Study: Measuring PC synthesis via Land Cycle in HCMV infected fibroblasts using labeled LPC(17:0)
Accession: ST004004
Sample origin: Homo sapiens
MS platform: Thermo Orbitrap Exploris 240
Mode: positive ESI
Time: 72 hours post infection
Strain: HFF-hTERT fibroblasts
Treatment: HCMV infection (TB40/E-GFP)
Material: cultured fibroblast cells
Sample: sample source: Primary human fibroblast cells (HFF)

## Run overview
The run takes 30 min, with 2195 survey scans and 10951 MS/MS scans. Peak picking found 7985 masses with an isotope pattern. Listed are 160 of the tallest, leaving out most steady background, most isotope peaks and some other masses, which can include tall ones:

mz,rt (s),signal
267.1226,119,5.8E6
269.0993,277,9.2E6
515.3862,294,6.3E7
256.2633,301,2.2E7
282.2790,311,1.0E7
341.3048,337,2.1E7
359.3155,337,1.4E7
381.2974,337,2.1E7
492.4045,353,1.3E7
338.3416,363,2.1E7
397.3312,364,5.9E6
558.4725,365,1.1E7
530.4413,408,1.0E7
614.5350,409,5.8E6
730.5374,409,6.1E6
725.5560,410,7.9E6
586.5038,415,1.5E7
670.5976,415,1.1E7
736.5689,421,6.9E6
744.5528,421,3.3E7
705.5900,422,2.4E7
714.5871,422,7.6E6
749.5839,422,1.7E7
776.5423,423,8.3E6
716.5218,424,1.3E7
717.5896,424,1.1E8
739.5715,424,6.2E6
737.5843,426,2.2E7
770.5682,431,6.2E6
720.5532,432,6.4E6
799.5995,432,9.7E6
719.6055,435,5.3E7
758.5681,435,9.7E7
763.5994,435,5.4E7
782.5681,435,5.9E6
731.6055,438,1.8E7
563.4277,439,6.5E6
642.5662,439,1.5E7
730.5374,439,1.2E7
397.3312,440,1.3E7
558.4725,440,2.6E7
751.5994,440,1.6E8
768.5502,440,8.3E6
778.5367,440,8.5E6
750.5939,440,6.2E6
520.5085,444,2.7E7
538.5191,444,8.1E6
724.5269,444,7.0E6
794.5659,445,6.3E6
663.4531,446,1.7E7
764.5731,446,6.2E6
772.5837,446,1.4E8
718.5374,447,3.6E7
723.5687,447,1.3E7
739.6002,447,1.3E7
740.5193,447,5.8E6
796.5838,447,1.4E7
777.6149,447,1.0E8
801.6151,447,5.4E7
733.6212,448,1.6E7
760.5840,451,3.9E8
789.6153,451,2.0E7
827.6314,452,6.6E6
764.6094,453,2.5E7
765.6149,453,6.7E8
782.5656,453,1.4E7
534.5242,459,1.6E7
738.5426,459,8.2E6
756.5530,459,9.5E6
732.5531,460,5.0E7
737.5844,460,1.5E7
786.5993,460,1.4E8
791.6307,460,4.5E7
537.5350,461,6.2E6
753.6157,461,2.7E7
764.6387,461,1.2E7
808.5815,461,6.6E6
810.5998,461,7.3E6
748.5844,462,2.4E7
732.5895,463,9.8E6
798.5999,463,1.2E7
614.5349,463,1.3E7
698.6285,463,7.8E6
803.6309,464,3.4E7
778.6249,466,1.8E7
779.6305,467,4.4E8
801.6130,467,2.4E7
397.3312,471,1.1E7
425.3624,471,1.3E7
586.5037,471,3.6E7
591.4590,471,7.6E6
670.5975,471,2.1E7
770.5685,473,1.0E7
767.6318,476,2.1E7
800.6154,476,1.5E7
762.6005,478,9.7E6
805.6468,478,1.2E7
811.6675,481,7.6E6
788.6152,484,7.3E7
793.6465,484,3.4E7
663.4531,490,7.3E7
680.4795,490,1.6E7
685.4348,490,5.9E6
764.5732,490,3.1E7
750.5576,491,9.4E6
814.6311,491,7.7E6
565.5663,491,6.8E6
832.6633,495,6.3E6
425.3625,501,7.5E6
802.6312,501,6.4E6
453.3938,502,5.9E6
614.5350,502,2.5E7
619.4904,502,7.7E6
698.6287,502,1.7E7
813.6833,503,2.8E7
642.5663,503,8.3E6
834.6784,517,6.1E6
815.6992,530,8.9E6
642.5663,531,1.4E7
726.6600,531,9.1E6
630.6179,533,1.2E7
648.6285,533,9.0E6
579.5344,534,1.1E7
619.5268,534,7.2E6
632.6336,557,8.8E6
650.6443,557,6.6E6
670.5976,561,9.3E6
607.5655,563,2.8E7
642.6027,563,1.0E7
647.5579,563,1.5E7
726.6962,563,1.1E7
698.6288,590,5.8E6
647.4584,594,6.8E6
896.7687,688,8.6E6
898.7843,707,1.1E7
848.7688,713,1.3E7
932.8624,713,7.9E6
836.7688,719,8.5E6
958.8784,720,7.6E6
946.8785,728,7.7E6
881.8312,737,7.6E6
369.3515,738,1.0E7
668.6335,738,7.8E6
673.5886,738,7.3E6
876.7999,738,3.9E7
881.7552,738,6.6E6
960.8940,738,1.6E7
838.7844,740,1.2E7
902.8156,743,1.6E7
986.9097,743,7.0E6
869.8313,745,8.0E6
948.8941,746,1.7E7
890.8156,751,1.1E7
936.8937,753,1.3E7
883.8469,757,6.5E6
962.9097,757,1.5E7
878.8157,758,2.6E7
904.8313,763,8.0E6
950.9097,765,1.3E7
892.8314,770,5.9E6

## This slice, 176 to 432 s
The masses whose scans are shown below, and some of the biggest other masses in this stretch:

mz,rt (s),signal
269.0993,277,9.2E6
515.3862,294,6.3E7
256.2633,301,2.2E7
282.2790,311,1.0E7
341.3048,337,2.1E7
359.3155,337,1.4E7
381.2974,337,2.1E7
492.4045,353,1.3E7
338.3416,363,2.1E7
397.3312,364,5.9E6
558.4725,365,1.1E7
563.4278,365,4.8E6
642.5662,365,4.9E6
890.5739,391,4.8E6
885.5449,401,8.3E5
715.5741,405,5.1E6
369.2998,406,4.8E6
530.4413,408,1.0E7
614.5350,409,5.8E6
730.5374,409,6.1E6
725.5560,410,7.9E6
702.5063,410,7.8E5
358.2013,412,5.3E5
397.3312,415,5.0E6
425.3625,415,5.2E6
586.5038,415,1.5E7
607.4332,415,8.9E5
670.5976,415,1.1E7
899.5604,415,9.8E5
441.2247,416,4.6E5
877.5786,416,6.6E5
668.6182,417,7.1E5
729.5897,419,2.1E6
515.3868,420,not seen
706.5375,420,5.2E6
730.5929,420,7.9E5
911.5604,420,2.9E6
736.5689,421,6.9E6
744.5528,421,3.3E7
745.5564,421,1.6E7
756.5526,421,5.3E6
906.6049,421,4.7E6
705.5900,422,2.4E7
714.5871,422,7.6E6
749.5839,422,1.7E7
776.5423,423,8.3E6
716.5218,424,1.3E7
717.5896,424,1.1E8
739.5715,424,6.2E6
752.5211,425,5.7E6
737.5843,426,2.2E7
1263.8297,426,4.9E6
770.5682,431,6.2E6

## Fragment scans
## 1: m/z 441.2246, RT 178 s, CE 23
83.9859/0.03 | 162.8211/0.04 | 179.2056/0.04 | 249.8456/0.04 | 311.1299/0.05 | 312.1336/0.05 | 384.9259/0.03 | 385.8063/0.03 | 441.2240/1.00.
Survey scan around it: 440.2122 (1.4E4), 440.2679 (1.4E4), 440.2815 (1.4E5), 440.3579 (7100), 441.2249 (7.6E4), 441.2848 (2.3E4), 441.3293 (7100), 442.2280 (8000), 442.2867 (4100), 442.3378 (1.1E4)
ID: Best ion formula, uncertain: C24H34NaO6+. This scan alone may not settle the call.

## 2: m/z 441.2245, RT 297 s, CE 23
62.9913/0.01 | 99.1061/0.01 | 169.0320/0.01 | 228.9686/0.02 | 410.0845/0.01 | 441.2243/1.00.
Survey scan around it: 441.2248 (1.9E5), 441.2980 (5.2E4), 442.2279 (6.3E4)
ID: Best ion formula, uncertain: C24H34NaO6+. Another ion of the same compound would help confirm this.

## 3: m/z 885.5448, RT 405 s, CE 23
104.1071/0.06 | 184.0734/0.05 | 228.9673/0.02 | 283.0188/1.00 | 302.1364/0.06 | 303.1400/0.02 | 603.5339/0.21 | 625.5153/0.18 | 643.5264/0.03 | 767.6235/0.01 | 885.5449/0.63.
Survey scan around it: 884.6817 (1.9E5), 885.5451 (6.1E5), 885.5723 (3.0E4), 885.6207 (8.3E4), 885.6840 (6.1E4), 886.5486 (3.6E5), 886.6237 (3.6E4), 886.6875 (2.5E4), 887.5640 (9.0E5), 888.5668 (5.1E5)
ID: C45H83NaO13P+; most likely C45H83O13P as [M+Na]+. No structure assigned. (p = 0.87).
Peak formulas, by exact mass: 283.0188 C6H13NaO9P+; 885.5449 C45H83NaO13P+ (precursor)

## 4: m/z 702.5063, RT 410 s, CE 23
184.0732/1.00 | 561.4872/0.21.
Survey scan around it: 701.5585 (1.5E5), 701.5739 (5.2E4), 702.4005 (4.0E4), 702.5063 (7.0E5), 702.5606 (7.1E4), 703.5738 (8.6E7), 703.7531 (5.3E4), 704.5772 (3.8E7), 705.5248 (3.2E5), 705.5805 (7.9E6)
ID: Best ion formula, uncertain: C38H73NO8P+. (p = 0.72). Likely class: Glycerophospholipids.
Peak formulas, by exact mass: 184.0732 C5H15NO4P+; 561.4872 C36H65O4+

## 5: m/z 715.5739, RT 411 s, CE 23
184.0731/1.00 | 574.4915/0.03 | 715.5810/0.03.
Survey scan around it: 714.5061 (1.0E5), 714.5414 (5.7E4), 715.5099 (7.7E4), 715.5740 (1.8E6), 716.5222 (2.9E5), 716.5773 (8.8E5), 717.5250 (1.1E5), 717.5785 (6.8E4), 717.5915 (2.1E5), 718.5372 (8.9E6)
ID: Probably SM 35:2;O2, C40H79N2O6P, as [M+H]+. (p = 0.89).
Peak formulas, by exact mass: 184.0731 C5H15NO4P+; 715.5810 C40H80N2O6P+ (precursor)

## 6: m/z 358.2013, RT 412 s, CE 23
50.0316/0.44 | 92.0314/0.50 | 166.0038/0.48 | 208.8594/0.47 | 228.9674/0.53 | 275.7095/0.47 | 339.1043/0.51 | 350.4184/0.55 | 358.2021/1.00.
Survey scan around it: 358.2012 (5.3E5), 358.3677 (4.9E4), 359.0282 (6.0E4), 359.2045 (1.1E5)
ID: Likely siloxane background ion. This scan alone may not settle the call. (p = 0.93)

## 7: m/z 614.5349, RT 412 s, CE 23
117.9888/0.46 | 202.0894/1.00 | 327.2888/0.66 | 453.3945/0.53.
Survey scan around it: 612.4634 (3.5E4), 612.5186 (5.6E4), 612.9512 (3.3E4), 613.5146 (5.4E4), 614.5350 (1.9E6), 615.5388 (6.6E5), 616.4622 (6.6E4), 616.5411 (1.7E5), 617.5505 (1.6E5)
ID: Best ion formula, uncertain: C36H72NO6+. (p = 0.82).
Peak formulas, by exact mass: 327.2888 C20H39O3+; 453.3945 C28H53O4+

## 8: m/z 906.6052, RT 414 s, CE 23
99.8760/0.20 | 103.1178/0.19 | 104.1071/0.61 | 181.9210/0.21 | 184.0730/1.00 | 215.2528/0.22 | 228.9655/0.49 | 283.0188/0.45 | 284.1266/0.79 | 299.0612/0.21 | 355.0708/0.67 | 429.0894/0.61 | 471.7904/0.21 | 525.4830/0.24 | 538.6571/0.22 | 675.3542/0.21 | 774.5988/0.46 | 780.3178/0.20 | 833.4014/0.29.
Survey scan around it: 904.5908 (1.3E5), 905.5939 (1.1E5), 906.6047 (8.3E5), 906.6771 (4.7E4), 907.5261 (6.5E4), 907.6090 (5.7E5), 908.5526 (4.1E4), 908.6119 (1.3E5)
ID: Composition C47H89NO13P+; not identified further. This scan alone may not settle the call.

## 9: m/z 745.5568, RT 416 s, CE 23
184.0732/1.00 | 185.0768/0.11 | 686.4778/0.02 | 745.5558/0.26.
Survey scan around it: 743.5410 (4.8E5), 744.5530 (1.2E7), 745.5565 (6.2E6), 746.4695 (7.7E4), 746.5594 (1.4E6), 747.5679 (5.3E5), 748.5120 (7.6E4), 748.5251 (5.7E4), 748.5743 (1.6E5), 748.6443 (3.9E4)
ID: Best ion formula, uncertain: C41H79NO8P+.

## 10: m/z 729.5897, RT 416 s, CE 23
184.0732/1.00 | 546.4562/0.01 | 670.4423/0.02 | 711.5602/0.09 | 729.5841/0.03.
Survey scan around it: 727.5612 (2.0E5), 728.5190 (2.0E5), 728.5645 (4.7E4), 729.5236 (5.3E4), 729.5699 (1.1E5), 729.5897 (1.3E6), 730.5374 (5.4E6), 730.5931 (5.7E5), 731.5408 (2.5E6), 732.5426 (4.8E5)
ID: Lipid SM 36:2;O2 (C41H81N2O6P, [M+H]+); chains and positions are not fixed. This scan alone may not settle the call. (p = 0.93).
Peak formulas, by exact mass: 184.0732 C5H15NO4P+; 729.5841 C41H82N2O6P+ (precursor)

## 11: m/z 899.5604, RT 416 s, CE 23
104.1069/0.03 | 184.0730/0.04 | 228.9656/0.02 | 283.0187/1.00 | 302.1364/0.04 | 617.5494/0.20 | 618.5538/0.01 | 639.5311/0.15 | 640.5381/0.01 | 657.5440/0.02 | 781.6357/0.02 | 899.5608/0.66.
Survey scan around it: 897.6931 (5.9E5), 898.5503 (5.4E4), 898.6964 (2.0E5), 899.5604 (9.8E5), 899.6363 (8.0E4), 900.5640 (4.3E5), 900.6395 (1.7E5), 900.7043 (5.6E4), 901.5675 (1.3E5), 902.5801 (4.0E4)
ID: C46H85NaO13P+; most likely C46H85O13P as [M+Na]+. No structure assigned. (p = 0.88).
Peak formulas, by exact mass: 283.0187 C6H13NaO9P+; 899.5608 C46H85NaO13P+ (precursor)

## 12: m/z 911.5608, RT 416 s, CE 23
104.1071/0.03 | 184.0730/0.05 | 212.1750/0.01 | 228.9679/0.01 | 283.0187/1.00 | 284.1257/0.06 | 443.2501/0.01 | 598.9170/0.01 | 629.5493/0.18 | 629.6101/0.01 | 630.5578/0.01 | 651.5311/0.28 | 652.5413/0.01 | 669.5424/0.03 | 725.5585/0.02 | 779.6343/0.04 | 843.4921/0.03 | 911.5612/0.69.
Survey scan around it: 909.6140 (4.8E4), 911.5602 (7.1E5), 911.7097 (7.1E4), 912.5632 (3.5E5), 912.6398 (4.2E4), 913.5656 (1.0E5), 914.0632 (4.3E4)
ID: Lipid PI 38:3 (C47H85O13P, [M+Na]+); chains and positions are not fixed. (p = 0.94).
Peak formulas, by exact mass: 283.0187 C6H13NaO9P+; 911.5612 C47H85NaO13P+ (precursor)

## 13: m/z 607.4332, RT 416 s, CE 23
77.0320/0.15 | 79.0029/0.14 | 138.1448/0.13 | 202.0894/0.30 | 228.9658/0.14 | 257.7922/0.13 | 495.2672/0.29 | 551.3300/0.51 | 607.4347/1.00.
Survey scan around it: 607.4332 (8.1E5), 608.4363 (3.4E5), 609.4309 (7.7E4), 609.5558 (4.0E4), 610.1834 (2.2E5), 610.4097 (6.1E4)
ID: Best ion formula, uncertain: C34H64KO6+. Another ion of the same compound would help confirm this.

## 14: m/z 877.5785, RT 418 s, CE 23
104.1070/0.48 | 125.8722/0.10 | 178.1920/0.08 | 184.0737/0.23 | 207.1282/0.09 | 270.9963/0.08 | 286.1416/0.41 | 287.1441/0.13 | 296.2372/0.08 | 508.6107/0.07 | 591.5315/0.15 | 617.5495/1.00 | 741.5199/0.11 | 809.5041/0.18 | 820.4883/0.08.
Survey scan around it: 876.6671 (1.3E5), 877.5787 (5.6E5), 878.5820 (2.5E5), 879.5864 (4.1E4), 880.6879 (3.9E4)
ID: Elutes with scan 11, and together they fit one molecule, C46H85O13P, as [M+Na]+ there and [M+H]+ here. Probably PI 37:2, C46H85O13P, as [M+H]+. (p = 0.79).
Peak formulas, by exact mass: 286.1416 C14H22O6+•; 617.5495 C40H73O4+; 741.5199 C45H74O6P+

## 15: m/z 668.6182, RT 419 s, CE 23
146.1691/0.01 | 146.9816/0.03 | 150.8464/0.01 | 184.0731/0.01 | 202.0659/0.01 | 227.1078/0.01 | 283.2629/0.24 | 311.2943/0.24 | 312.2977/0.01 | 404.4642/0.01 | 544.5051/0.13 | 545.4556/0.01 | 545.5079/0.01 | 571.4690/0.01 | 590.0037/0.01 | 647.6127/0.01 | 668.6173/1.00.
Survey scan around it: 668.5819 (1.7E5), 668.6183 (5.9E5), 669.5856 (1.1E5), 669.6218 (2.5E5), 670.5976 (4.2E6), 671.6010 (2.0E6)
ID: Best ion formula, uncertain: C41H82NO5+.
Peak formulas, by exact mass: 283.2629 C18H35O2+; 311.2943 C20H39O2+; 668.6173 C41H82NO5+ (precursor)

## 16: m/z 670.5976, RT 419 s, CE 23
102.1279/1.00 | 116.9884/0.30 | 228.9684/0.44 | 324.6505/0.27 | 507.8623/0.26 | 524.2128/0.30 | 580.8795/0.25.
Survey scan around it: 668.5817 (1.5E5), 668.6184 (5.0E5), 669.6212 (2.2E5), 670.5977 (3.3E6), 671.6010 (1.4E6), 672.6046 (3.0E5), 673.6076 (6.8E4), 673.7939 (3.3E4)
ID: Best ion formula, uncertain: C40H80NO6+.

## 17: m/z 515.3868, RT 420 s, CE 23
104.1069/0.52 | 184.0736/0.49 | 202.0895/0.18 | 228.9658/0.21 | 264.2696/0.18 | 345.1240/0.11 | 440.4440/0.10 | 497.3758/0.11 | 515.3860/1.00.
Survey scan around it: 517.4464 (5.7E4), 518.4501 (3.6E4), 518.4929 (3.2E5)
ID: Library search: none. No confident formula. Precursor loses H2O to 497.3758.

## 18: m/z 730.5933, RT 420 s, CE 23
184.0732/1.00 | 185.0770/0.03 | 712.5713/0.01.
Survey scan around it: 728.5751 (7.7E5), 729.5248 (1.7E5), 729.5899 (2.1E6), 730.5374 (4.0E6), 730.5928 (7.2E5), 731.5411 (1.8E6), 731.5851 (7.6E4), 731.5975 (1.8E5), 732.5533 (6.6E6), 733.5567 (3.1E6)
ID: Lipid SM 36:2;O2 (C41H81N2O6P, [M+H]+); chains and positions are not fixed. What was isolated is the M+1 isotope of that ion. (p = 0.93) The spectrum may be mixed.

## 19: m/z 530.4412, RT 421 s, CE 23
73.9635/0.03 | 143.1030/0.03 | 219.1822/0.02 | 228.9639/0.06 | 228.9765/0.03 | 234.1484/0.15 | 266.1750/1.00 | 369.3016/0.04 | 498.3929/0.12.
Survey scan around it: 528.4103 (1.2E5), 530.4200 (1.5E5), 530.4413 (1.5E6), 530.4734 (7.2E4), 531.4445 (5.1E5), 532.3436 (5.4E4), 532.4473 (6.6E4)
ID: Best ion formula, uncertain: C30H60NO6+. (p = 0.73).
Peak formulas, by exact mass: 234.1484 C14H20NO2+; 266.1750 C15H24NO3+

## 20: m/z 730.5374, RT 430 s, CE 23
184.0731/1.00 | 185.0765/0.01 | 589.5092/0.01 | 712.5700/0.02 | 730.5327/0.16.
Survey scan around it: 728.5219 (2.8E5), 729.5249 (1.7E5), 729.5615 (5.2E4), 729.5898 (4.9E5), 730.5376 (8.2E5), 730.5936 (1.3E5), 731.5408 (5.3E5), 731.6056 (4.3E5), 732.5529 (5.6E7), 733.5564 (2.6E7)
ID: C40H77NO8P+; most likely C40H76NO8P as [M+H]+. No structure assigned. (p = 0.88). Likely class: Glycerophospholipids.
Peak formulas, by exact mass: 184.0731 C5H15NO4P+; 730.5327 C40H77NO8P+ (precursor)

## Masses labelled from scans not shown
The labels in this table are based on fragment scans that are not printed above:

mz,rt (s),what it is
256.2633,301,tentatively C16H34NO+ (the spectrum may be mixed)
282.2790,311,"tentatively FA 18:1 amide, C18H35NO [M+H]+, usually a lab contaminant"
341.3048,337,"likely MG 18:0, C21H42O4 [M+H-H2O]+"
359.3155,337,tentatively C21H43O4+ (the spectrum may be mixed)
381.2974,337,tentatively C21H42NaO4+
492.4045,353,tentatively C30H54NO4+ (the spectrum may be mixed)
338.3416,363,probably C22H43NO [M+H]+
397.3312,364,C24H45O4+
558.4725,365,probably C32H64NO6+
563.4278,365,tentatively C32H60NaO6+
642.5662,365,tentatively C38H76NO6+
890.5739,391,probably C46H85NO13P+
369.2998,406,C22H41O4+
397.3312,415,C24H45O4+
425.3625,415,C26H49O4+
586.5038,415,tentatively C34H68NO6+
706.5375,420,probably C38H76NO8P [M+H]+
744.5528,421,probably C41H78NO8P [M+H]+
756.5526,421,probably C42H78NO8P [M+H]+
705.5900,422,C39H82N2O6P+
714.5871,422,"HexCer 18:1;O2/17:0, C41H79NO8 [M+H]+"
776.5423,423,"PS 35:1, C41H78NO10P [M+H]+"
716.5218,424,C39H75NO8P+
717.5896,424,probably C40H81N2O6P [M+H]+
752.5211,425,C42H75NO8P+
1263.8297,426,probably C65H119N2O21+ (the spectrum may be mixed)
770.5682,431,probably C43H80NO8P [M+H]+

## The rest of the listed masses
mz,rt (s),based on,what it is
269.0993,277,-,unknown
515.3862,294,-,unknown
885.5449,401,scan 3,probably C45H83O13P [M+Na]+
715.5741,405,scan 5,"likely SM 35:2;O2, C40H79N2O6P [M+H]+"
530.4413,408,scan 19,tentatively C30H60NO6+
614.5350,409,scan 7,tentatively C36H72NO6+
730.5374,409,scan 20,probably C40H76NO8P [M+H]+
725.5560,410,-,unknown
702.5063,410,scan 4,tentatively C38H73NO8P+
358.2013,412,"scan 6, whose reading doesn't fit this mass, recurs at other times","unknown (perhaps background, or a peak's tail)"
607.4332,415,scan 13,tentatively C34H64KO6+
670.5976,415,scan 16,tentatively C40H80NO6+
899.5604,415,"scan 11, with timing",probably [M+Na]+ of the molecule that gives 877.5786 (likely PI 37:2)
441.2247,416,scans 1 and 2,tentatively C24H34NaO6+
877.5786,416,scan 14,"likely PI 37:2, C46H85O13P [M+H]+"
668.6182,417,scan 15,tentatively C41H82NO5+
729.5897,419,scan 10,"likely SM 36:2;O2, C41H81N2O6P [M+H]+"
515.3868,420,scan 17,unknown
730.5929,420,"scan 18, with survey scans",probably an isotope peak of 729.5897
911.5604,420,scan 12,"PI 38:3, C47H85O13P [M+Na]+"
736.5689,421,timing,probably [M+Na]+ of the molecule that gives 714.5871 (HexCer 18:1;O2/17:0)
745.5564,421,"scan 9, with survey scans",probably an isotope peak of 744.5528
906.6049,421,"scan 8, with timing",probably [M+NH4]+ of the molecule that gives 911.5604 (PI 38:3)
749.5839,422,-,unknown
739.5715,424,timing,probably [M+Na]+ of the molecule that gives 717.5896 (C40H81N2O6P)
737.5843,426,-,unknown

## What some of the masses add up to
- At 416 s, 2 masses probably come from one molecule, likely PI 37:2 (C46H85O13P): 877.5786 [M+H]+ and 899.5604 [M+Na]+.
- At 420 s, 2 masses probably come from one molecule, PI 38:3 (C47H85O13P): 911.5604 [M+Na]+ and 906.6049 [M+NH4]+.
- At 422 s, 2 masses probably come from one molecule, HexCer 18:1;O2/17:0 (C41H79NO8): 714.5871 [M+H]+ and 736.5689 [M+Na]+.
- At 424 s, 2 masses probably come from one molecule, C40H81N2O6P: 717.5896 [M+H]+ and 739.5715 [M+Na]+.